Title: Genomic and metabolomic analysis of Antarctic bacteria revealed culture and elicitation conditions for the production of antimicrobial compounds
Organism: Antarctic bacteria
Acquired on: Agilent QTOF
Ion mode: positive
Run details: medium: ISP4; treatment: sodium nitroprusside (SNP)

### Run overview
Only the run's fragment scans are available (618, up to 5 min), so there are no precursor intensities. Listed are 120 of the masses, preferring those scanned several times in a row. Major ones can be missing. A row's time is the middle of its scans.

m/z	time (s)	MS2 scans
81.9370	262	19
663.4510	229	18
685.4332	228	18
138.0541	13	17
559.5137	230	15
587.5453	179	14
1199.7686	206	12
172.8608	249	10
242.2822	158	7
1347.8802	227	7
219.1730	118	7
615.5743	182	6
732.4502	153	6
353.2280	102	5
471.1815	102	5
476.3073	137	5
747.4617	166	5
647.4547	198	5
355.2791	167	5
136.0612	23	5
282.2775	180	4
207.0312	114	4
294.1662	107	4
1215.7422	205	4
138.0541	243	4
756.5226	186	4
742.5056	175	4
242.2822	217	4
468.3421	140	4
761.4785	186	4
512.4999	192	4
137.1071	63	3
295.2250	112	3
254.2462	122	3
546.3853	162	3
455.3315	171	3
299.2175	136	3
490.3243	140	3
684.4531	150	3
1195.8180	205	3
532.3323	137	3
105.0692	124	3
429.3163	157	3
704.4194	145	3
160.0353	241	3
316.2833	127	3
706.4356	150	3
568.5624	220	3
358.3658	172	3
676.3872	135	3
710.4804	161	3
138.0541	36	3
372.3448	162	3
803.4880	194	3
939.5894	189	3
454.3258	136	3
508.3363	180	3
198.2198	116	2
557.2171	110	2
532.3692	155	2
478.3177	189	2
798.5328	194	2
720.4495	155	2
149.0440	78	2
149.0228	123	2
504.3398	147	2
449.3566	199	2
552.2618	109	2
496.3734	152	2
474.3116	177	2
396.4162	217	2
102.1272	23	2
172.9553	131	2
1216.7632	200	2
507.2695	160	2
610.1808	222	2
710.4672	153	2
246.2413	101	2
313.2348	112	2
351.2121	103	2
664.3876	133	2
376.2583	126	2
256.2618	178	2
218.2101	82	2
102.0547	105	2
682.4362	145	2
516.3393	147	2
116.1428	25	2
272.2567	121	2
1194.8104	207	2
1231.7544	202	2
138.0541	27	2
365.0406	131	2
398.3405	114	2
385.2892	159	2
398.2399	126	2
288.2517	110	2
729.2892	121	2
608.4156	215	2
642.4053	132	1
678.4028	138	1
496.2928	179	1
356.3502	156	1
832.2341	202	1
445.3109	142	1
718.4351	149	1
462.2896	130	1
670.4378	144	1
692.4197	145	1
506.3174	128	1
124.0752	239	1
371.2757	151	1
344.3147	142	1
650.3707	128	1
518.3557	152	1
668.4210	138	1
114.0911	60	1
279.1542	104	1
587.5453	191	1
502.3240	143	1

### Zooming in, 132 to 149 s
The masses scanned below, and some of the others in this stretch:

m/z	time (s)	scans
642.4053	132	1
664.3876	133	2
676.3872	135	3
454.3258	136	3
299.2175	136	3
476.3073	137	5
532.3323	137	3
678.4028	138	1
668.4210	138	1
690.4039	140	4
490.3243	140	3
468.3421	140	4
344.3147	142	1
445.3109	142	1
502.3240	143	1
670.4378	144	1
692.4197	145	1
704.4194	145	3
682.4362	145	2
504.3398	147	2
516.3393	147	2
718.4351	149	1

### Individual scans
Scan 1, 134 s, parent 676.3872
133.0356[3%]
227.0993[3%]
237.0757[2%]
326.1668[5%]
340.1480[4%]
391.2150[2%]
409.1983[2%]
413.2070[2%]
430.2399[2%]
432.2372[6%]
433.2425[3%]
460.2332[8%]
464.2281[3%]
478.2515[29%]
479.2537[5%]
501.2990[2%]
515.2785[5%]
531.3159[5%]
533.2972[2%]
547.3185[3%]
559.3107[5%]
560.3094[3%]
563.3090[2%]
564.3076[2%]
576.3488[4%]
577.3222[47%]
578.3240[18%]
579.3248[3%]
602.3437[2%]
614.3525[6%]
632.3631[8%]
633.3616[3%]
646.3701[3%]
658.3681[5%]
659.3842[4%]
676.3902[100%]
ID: Tentative composition C32H55N5NaO9+. This ion alone may not settle the call. Estimated probability 0.67.
Assigned peaks: m/z 413.2070 C21H30N2NaO5+; m/z 676.3902 C32H55N5NaO9+ (precursor)

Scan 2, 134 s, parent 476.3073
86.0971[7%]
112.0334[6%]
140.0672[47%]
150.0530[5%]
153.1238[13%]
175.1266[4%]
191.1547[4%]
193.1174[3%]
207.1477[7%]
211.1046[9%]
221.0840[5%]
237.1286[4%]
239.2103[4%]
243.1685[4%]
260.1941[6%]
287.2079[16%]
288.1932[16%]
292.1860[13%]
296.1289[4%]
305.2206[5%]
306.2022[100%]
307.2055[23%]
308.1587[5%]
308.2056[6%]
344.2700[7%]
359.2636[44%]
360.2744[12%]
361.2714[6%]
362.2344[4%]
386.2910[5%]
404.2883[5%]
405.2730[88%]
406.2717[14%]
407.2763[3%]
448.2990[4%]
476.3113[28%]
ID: Tentative composition C24H43N3NaO5+. This ion alone may not settle the call. Estimated probability 0.87.
Assigned peaks: m/z 86.0971 C5H12N+; m/z 153.1238 C8H18NaO+; m/z 211.1046 C8H16N2NaO3+; m/z 260.1941 C12H26N3O3+; m/z 344.2700 C21H34N3O+; m/z 359.2636 C20H36N2NaO2+ loss of C4H7NO3; m/z 360.2744 C19H38NO5+ loss of C5H5N2Na; m/z 386.2910 C21H40NO5+ loss of C3H3N2Na; m/z 406.2717 C22H36N3O4+; m/z 476.3113 C24H43N3NaO5+ (precursor)

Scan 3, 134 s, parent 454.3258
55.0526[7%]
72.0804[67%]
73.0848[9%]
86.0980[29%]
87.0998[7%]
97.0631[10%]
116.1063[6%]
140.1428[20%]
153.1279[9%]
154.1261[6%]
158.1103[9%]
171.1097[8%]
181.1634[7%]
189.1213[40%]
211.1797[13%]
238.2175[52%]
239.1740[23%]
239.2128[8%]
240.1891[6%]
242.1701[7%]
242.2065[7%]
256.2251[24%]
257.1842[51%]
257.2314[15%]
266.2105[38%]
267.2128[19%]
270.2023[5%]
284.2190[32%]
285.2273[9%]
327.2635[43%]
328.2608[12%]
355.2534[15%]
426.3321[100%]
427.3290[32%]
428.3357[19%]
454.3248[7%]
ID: Ion C24H44N3O5+, likely [M+H]+ of C24H43N3O5; structure open. Estimated probability 0.98.
Assigned peaks: m/z 55.0526 C4H7+; m/z 72.0804 C4H10N+; m/z 116.1063 C6H14NO+; m/z 140.1428 C9H18N+; m/z 153.1279 C10H17O+; m/z 189.1213 C8H17N2O3+; m/z 211.1797 C12H23N2O+; m/z 238.2175 C15H28NO+; m/z 239.1740 C13H23N2O2+; m/z 239.2128 C14H27N2O+; m/z 256.2251 C15H30NO2+ loss of C9H14N2O3; m/z 257.1842 C13H25N2O3+ loss of C11H19NO2; m/z 266.2105 C16H28NO2+ loss of C8H16N2O3; m/z 284.2190 C16H30NO3+ loss of C8H14N2O2; m/z 327.2635 C18H35N2O3+ loss of C6H9NO2; m/z 426.3321 C23H44N3O4+ loss of CO; m/z 454.3248 C24H44N3O5+ (precursor)

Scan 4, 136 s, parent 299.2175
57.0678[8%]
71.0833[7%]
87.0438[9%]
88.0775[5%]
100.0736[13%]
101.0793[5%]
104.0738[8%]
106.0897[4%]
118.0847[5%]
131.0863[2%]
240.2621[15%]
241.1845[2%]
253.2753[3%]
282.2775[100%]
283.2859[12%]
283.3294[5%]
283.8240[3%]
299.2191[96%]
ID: Low-mass fragments fit 87.0438 C4H7O2+. Formula: undetermined. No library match.

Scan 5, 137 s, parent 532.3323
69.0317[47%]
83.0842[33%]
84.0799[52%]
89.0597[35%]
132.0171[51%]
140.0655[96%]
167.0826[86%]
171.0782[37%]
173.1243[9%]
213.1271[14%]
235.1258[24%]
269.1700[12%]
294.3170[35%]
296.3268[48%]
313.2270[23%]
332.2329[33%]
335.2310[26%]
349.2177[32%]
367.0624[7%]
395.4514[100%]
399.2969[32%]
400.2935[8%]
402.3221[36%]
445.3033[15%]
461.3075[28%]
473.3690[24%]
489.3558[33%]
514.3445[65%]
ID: Low-mass fragments fit 89.0597 C4H9O2+, 84.0799 C5H10N+, 83.0842 C6H11+. Commonly read as 89.0597 (polyethylene glycol unit), 84.0799 (lysine or pipecolate immonium), though other structures fit. Formula: undetermined. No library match.

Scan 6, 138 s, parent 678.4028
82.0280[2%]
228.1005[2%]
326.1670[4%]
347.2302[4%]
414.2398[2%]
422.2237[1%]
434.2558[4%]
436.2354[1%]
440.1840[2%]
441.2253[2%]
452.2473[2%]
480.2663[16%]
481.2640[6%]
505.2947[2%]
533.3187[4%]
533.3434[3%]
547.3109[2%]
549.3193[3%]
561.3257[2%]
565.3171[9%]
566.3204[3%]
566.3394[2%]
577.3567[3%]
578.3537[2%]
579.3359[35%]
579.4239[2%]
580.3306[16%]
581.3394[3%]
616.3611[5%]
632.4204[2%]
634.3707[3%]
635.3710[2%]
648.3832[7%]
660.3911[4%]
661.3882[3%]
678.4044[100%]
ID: Tentative composition C32H57N5NaO9+. This ion alone may not settle the call. Estimated probability 0.70.
Assigned peaks: m/z 82.0280 C4H4NO+; m/z 414.2398 C16H36N3O9+; m/z 440.1840 C19H31NNaO9+; m/z 660.3911 C32H55N5NaO8+ loss of H2O; m/z 678.4044 C32H57N5NaO9+ (precursor)

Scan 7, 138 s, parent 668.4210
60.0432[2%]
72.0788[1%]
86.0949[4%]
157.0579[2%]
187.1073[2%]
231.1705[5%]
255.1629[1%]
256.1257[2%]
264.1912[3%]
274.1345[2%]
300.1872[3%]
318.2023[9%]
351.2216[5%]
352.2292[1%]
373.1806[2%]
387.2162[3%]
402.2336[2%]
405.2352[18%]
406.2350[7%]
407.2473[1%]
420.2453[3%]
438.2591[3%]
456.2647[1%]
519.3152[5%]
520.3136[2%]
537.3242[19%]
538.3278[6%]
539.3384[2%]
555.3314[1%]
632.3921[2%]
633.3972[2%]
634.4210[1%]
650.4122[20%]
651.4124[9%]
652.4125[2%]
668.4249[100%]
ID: Tentative composition C33H58N5O9+. This scan alone may not settle the call. Estimated probability 0.79.
Assigned peaks: m/z 60.0432 C2H6NO+; m/z 86.0949 C5H12N+; m/z 187.1073 C8H15N2O3+; m/z 231.1705 C11H23N2O3+; m/z 255.1629 C8H23N4O5+; m/z 264.1912 C11H26N3O4+; m/z 300.1872 C9H26N5O6+; m/z 351.2216 C14H31N4O6+; m/z 387.2162 C23H31O5+; m/z 406.2350 C21H32N3O5+; m/z 407.2473 C17H35N4O7+; m/z 438.2591 C22H36N3O6+; m/z 537.3242 C27H45N4O7+ loss of C6H13NO2; m/z 539.3384 C27H47N4O7+ loss of C6H11NO2; m/z 650.4122 C33H56N5O8+ loss of H2O; m/z 668.4249 C33H58N5O9+ (precursor)
Ranked candidates for C33H57N5O9 [M+H]+: 28% Stephensiolide F, CCCCCCC=CCCCC(=O)NC1C(=O)NC(CO)C(=O)NC(CO)C(=O)NC(C(C)C)C(=O)NC(C(C)CC)C(=O)OC1C; 72% none of these

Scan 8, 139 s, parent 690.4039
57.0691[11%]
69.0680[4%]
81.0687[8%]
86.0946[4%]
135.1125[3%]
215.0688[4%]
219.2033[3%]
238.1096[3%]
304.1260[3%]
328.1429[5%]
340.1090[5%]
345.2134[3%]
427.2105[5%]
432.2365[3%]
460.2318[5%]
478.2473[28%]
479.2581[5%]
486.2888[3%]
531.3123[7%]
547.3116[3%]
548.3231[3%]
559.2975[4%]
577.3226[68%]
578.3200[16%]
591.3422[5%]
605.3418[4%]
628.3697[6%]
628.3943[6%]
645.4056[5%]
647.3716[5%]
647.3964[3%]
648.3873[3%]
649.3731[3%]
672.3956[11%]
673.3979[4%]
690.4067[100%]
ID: Ion C33H57N5NaO9+, likely [M+Na]+ of C33H57N5O9; structure open. Estimated probability 0.92. Likely class: Peptidomimetics. This scan alone may not settle the call.
Assigned peaks: m/z 57.0691 C4H9+; m/z 86.0946 C5H12N+; m/z 591.3422 C30H47N4O8+; m/z 647.3964 C32H56N4NaO8+ loss of HNCO; m/z 648.3873 C31H55N5NaO8+ loss of C2H2O; m/z 672.3956 C33H55N5NaO8+ loss of H2O; m/z 690.4067 C33H57N5NaO9+ (precursor)
Ranked candidates for C33H57N5O9 [M+Na]+: 27% Stephensiolide F, CCCCCCC=CCCCC(=O)NC1C(=O)NC(CO)C(=O)NC(CO)C(=O)NC(C(C)C)C(=O)NC(C(C)CC)C(=O)OC1C; 73% none of these

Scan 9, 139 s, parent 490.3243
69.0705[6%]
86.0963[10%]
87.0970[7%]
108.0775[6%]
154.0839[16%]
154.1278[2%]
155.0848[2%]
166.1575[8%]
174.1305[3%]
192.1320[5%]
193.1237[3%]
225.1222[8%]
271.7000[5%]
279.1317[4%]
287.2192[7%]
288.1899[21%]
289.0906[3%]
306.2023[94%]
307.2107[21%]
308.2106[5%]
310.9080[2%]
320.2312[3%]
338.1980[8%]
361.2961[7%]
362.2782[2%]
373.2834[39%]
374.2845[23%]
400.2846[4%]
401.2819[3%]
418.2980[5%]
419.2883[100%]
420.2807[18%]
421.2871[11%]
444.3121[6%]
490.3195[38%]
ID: Ion C25H45N3NaO5+, likely [M+Na]+ of C25H45N3O5; structure open. Estimated probability 0.71.
Assigned peaks: m/z 69.0705 C5H9+; m/z 86.0963 C5H12N+; m/z 154.0839 C6H13NNaO2+; m/z 192.1320 C7H18N3O3+; m/z 287.2192 C16H31O4+; m/z 338.1980 C18H28NO5+ loss of C7H17N2Na; m/z 418.2980 C25H40NO4+; m/z 421.2871 C23H42NaO5+ loss of C2H3N3; m/z 490.3195 C25H45N3NaO5+ (precursor)

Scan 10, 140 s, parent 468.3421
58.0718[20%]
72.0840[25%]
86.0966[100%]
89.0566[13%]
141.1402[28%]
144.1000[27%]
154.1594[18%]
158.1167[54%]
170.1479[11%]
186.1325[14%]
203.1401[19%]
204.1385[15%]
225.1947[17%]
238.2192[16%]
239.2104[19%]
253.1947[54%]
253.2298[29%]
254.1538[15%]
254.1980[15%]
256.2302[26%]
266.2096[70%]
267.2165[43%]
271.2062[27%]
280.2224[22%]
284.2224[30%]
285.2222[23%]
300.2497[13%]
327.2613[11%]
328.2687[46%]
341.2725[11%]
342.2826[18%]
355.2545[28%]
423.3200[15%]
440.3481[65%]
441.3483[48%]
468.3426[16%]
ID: Comes out with scan 9, and together they fit one molecule, C25H45N3O5, as [M+Na]+ there and [M+H]+ here. That would make the ion C25H46N3O5+.
Assigned peaks: m/z 86.0966 C5H12N+; m/z 144.1000 C7H14NO2+; m/z 154.1594 C10H20N+; m/z 158.1167 C8H16NO2+; m/z 203.1401 C9H19N2O3+; m/z 204.1385 C13H18NO+; m/z 225.1947 C13H25N2O+; m/z 239.2104 C14H27N2O+; m/z 253.1947 C19H25+; m/z 254.1538 C17H20NO+; m/z 266.2096 C16H28NO2+; m/z 280.2224 C12H30N3O4+ loss of C13H16O; m/z 284.2224 C16H30NO3+ loss of C9H16N2O2; m/z 300.2497 C17H34NO3+ loss of C8H12N2O2; m/z 327.2613 C18H35N2O3+ loss of C7H11NO2; m/z 355.2545 C19H35N2O4+ loss of C6H11NO; m/z 423.3200 C24H43N2O4+ loss of CH3NO; m/z 440.3481 C24H46N3O4+ loss of CO; m/z 468.3426 C25H46N3O5+ (precursor)
Ranked candidates for C25H45N3O5 [M+H]+: 6% Beauverolide P, CCCCCCC(C)C1CC(=O)NC(C(C)C)C(=O)NC(C)C(=O)NC(CC(C)C)C(=O)O1; 3% CCCCCCCC1CC(=O)NC(CC(C)C)C(=O)NC(CC(C)C)C(=O)NC(C)C(=O)O1 (in silico); 3% Beauveriolide VIII, CCCCCCC(C)C1CC(=O)NC(C(C)C)C(=O)NC(C)C(=O)NC(C(C)CC)C(=O)O1; 3% CCCCCCCC1CC(=O)NC(CC(C)C)C(=O)NC(C)C(=O)NC(CC(C)C)C(=O)O1 (in silico); 85% none of these

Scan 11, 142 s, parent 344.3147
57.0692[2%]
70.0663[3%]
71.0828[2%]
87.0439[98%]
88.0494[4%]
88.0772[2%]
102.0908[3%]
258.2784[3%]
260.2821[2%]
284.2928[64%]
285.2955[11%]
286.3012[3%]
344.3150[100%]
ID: Ion C20H42NO3+, likely [M+H]+ of C20H41NO3; structure open. Estimated probability 0.89.
Assigned peaks: m/z 87.0439 C4H7O2+; m/z 284.2928 C18H38NO+ loss of C2H4O2; m/z 344.3150 C20H42NO3+ (precursor)
Ranked candidates for C20H41NO3 [M+H]+: 19% CCCCCCCCCCCCCCN(CCO)CCOC(C)=O (in silico); 81% none of these

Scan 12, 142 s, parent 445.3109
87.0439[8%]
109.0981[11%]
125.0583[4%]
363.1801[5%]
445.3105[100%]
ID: Ion C22H46NaO7+, likely [M+Na]+ of C22H46O7; structure open. This ion alone may not settle the call. Estimated probability 0.92.
Assigned peaks: m/z 87.0439 C4H7O2+; m/z 445.3105 C22H46NaO7+ (precursor)

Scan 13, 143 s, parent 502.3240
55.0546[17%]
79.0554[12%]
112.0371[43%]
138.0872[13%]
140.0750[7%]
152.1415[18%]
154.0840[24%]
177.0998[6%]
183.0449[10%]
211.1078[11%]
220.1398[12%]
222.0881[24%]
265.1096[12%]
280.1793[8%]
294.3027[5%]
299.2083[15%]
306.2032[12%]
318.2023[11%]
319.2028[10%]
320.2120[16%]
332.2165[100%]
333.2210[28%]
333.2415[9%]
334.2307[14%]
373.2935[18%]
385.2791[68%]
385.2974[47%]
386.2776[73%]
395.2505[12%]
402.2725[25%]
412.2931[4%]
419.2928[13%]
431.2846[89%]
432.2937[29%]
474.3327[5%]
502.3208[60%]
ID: Low-mass fragments fit 79.0554 C6H7+, 55.0546 C4H7+. Tentative formulas, best first: C24H50NNaO6P+ 0.35. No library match.

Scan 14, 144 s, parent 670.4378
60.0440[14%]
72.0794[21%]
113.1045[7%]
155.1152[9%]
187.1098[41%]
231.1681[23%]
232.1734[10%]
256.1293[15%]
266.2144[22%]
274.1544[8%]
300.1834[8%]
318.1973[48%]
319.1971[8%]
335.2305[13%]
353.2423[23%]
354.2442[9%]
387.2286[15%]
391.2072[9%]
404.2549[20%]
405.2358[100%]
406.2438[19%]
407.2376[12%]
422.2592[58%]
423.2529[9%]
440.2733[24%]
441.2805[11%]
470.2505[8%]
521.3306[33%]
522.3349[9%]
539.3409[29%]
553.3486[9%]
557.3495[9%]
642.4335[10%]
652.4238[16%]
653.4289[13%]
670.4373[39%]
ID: Ion C33H60N5O9+, likely [M+H]+ of C33H59N5O9; structure open. Estimated probability 0.95.
Assigned peaks: m/z 60.0440 C2H6NO+; m/z 72.0794 C4H10N+; m/z 256.1293 C11H18N3O4+; m/z 274.1544 C15H20N3O2+; m/z 300.1834 C16H22N5O+; m/z 318.1973 C21H24N3+; m/z 319.1971 C13H27N4O5+; m/z 353.2423 C19H33N2O4+; m/z 387.2286 C15H35N2O9+; m/z 404.2549 C22H34N3O4+; m/z 422.2592 C17H36N5O7+; m/z 470.2505 C22H36N3O8+; m/z 553.3486 C29H49N2O8+ loss of C4H11N3O; m/z 557.3495 C27H49N4O8+ loss of C6H11NO; m/z 652.4238 C33H58N5O8+ loss of H2O; m/z 670.4373 C33H60N5O9+ (precursor)
Ranked candidates for C33H59N5O9 [M+H]+: 31% Stephensiolide I, CCCCCCCCCCCC(=O)NC1C(=O)NC(CO)C(=O)NC(CO)C(=O)NC(C(C)C)C(=O)NC(C(C)CC)C(=O)OC1C; 69% none of these

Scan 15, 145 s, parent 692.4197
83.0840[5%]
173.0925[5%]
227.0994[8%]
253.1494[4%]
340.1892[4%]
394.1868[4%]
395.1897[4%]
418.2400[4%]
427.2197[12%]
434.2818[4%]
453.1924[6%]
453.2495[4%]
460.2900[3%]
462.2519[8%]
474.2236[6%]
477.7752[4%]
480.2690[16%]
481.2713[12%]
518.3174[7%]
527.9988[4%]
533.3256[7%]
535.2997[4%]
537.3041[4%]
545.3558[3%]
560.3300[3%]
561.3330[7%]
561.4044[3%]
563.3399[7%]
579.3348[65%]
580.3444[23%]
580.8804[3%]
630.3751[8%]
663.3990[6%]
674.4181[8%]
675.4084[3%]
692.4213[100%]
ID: Appears at about the same time as scan 14, and together they fit one molecule, C33H59N5O9, as [M+H]+ there and [M+Na]+ here. So this ion is probably C33H59N5NaO9+.
Assigned peaks: m/z 83.0840 C6H11+; m/z 474.2236 C22H33N3NaO7+; m/z 630.3751 C32H53N3NaO8+ loss of CH6N2O; m/z 692.4213 C33H59N5NaO9+ (precursor)
Ranked candidates for C33H59N5O9 [M+Na]+: 34% Stephensiolide I, CCCCCCCCCCCC(=O)NC1C(=O)NC(CO)C(=O)NC(CO)C(=O)NC(C(C)C)C(=O)NC(C(C)CC)C(=O)OC1C; 66% none of these

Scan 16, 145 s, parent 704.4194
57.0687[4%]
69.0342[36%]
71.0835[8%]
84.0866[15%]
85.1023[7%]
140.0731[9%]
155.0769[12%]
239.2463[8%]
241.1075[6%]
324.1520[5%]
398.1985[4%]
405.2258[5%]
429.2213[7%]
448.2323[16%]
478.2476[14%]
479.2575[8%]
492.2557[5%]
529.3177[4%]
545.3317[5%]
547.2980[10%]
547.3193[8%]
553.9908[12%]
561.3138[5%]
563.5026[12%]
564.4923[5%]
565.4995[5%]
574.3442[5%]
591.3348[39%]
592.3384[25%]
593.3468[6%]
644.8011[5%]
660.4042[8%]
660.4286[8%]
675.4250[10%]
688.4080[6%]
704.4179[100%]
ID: Tentative composition C34H59N5NaO9+. This ion alone may not settle the call. Estimated probability 0.77.
Assigned peaks: m/z 57.0687 C4H9+; m/z 69.0342 C4H5O+; m/z 85.1023 C6H13+; m/z 239.2463 C15H31N2+; m/z 660.4286 C33H59N5NaO7+ loss of CO2; m/z 704.4179 C34H59N5NaO9+ (precursor)

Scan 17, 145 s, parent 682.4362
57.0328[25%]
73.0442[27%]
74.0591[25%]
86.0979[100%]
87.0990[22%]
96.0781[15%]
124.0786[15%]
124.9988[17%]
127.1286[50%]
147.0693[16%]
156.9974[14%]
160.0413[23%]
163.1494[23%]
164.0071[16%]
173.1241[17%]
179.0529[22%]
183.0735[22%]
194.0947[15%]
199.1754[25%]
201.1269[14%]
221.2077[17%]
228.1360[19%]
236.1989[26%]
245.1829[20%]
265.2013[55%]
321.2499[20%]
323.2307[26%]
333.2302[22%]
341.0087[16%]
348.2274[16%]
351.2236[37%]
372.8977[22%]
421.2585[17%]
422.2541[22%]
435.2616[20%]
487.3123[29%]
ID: Ion C34H60N5O9+, likely [M+H]+ of C34H59N5O9; structure open. This scan alone may not settle the call. Estimated probability 0.70.
Assigned peaks: m/z 57.0328 C3H5O+; m/z 74.0591 C3H8NO+; m/z 124.9988 C4HN2O3+; m/z 194.0947 C14H12N+; m/z 201.1269 C14H17O+; m/z 236.1989 C15H26NO+; m/z 348.2274 C19H30N3O3+; m/z 421.2585 C24H37O6+; m/z 422.2541 C23H36NO6+
Ranked candidates for C34H59N5O9 [M+H]+: 27% Stephensiolide H, CCCCCCCC=CCCCC(=O)NC1C(=O)NC(CO)C(=O)NC(CO)C(=O)NC(C(C)C)C(=O)NC(C(C)CC)C(=O)OC1C; 73% none of these

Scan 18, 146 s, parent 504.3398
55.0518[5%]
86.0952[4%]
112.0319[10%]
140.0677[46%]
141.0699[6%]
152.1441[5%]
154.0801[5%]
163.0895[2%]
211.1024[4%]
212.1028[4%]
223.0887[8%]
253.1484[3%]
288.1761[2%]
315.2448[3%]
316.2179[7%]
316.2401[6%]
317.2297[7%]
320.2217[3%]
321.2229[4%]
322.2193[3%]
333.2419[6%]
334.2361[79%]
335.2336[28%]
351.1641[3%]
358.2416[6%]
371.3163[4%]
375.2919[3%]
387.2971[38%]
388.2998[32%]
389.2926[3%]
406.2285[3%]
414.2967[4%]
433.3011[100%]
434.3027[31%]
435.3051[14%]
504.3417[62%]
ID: Ion C26H47N3NaO5+, likely [M+Na]+ of C26H47N3O5; structure open. This ion alone may not settle the call. Estimated probability 0.76.
Assigned peaks: m/z 86.0952 C5H12N+; m/z 152.1441 C10H18N+; m/z 316.2179 C13H31N3NaO4+ loss of C13H16O; m/z 316.2401 C19H30N3O+; m/z 317.2297 C17H33O5+ loss of C9H14N3Na; m/z 504.3417 C26H47N3NaO5+ (precursor)

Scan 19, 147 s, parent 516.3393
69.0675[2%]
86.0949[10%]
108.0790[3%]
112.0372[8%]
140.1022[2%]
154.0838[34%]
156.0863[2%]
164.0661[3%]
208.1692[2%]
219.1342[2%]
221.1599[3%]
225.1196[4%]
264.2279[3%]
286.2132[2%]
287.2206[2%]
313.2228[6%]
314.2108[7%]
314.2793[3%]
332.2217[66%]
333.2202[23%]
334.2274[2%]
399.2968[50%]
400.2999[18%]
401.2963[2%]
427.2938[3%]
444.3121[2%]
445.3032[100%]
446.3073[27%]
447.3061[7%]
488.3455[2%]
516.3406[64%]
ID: Ion C27H47N3NaO5+, likely [M+Na]+ of C27H47N3O5; structure open. Estimated probability 0.73.
Assigned peaks: m/z 86.0949 C5H12N+; m/z 112.0372 C3H7NNaO2+; m/z 154.0838 C6H13NNaO2+; m/z 225.1196 C9H18N2NaO3+; m/z 313.2228 C18H30N2NaO+; m/z 333.2202 C24H29O+; m/z 516.3406 C27H47N3NaO5+ (precursor)

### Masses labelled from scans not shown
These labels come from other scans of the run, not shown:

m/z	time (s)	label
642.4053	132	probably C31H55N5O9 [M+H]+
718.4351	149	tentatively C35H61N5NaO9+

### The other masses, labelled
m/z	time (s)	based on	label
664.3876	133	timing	probably [M+Na]+ of the molecule that gives 642.4053 (C31H55N5O9)
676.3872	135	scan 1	tentatively C32H55N5NaO9+
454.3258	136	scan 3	probably C24H43N3O5 [M+H]+
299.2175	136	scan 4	unknown
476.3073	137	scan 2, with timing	probably [M+Na]+ of the molecule that gives 454.3258 (C24H43N3O5)
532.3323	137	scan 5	unknown
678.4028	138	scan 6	tentatively C32H57N5NaO9+
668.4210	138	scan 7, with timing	probably [M+H]+ of the molecule that gives 690.4039 (C33H57N5O9)
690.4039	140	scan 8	probably C33H57N5O9 [M+Na]+
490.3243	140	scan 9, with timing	probably [M+Na]+ of the molecule that gives 468.3421 (C25H45N3O5)
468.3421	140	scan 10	probably C25H45N3O5 [M+H]+
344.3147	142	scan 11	probably C20H41NO3 [M+H]+
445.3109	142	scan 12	probably C22H46O7 [M+Na]+
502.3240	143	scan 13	unknown
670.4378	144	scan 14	probably C33H59N5O9 [M+H]+
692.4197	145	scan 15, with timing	probably [M+Na]+ of the molecule that gives 670.4378 (C33H59N5O9)
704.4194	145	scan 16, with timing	probably [M+Na]+ of the molecule that gives 682.4362 (C34H59N5O9)
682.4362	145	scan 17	probably C34H59N5O9 [M+H]+
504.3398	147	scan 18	probably C26H47N3O5 [M+Na]+
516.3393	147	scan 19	probably C27H47N3O5 [M+Na]+

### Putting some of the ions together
- At 132 s, 2 masses probably come from one molecule, C31H55N5O9: 642.4053 [M+H]+ and 664.3876 [M+Na]+.
- At 136 s, 2 masses probably come from one molecule, C24H43N3O5: 454.3258 [M+H]+ and 476.3073 [M+Na]+.
- At 140 s, 2 masses probably come from one molecule, C33H57N5O9: 690.4039 [M+Na]+ and 668.4210 [M+H]+.
- At 140 s, 2 masses probably come from one molecule, C25H45N3O5: 468.3421 [M+H]+ and 490.3243 [M+Na]+.
- At 144 s, 2 masses probably come from one molecule, C33H59N5O9: 670.4378 [M+H]+ and 692.4197 [M+Na]+.
- At 145 s, 2 masses probably come from one molecule, C34H59N5O9: 682.4362 [M+H]+ and 704.4194 [M+Na]+.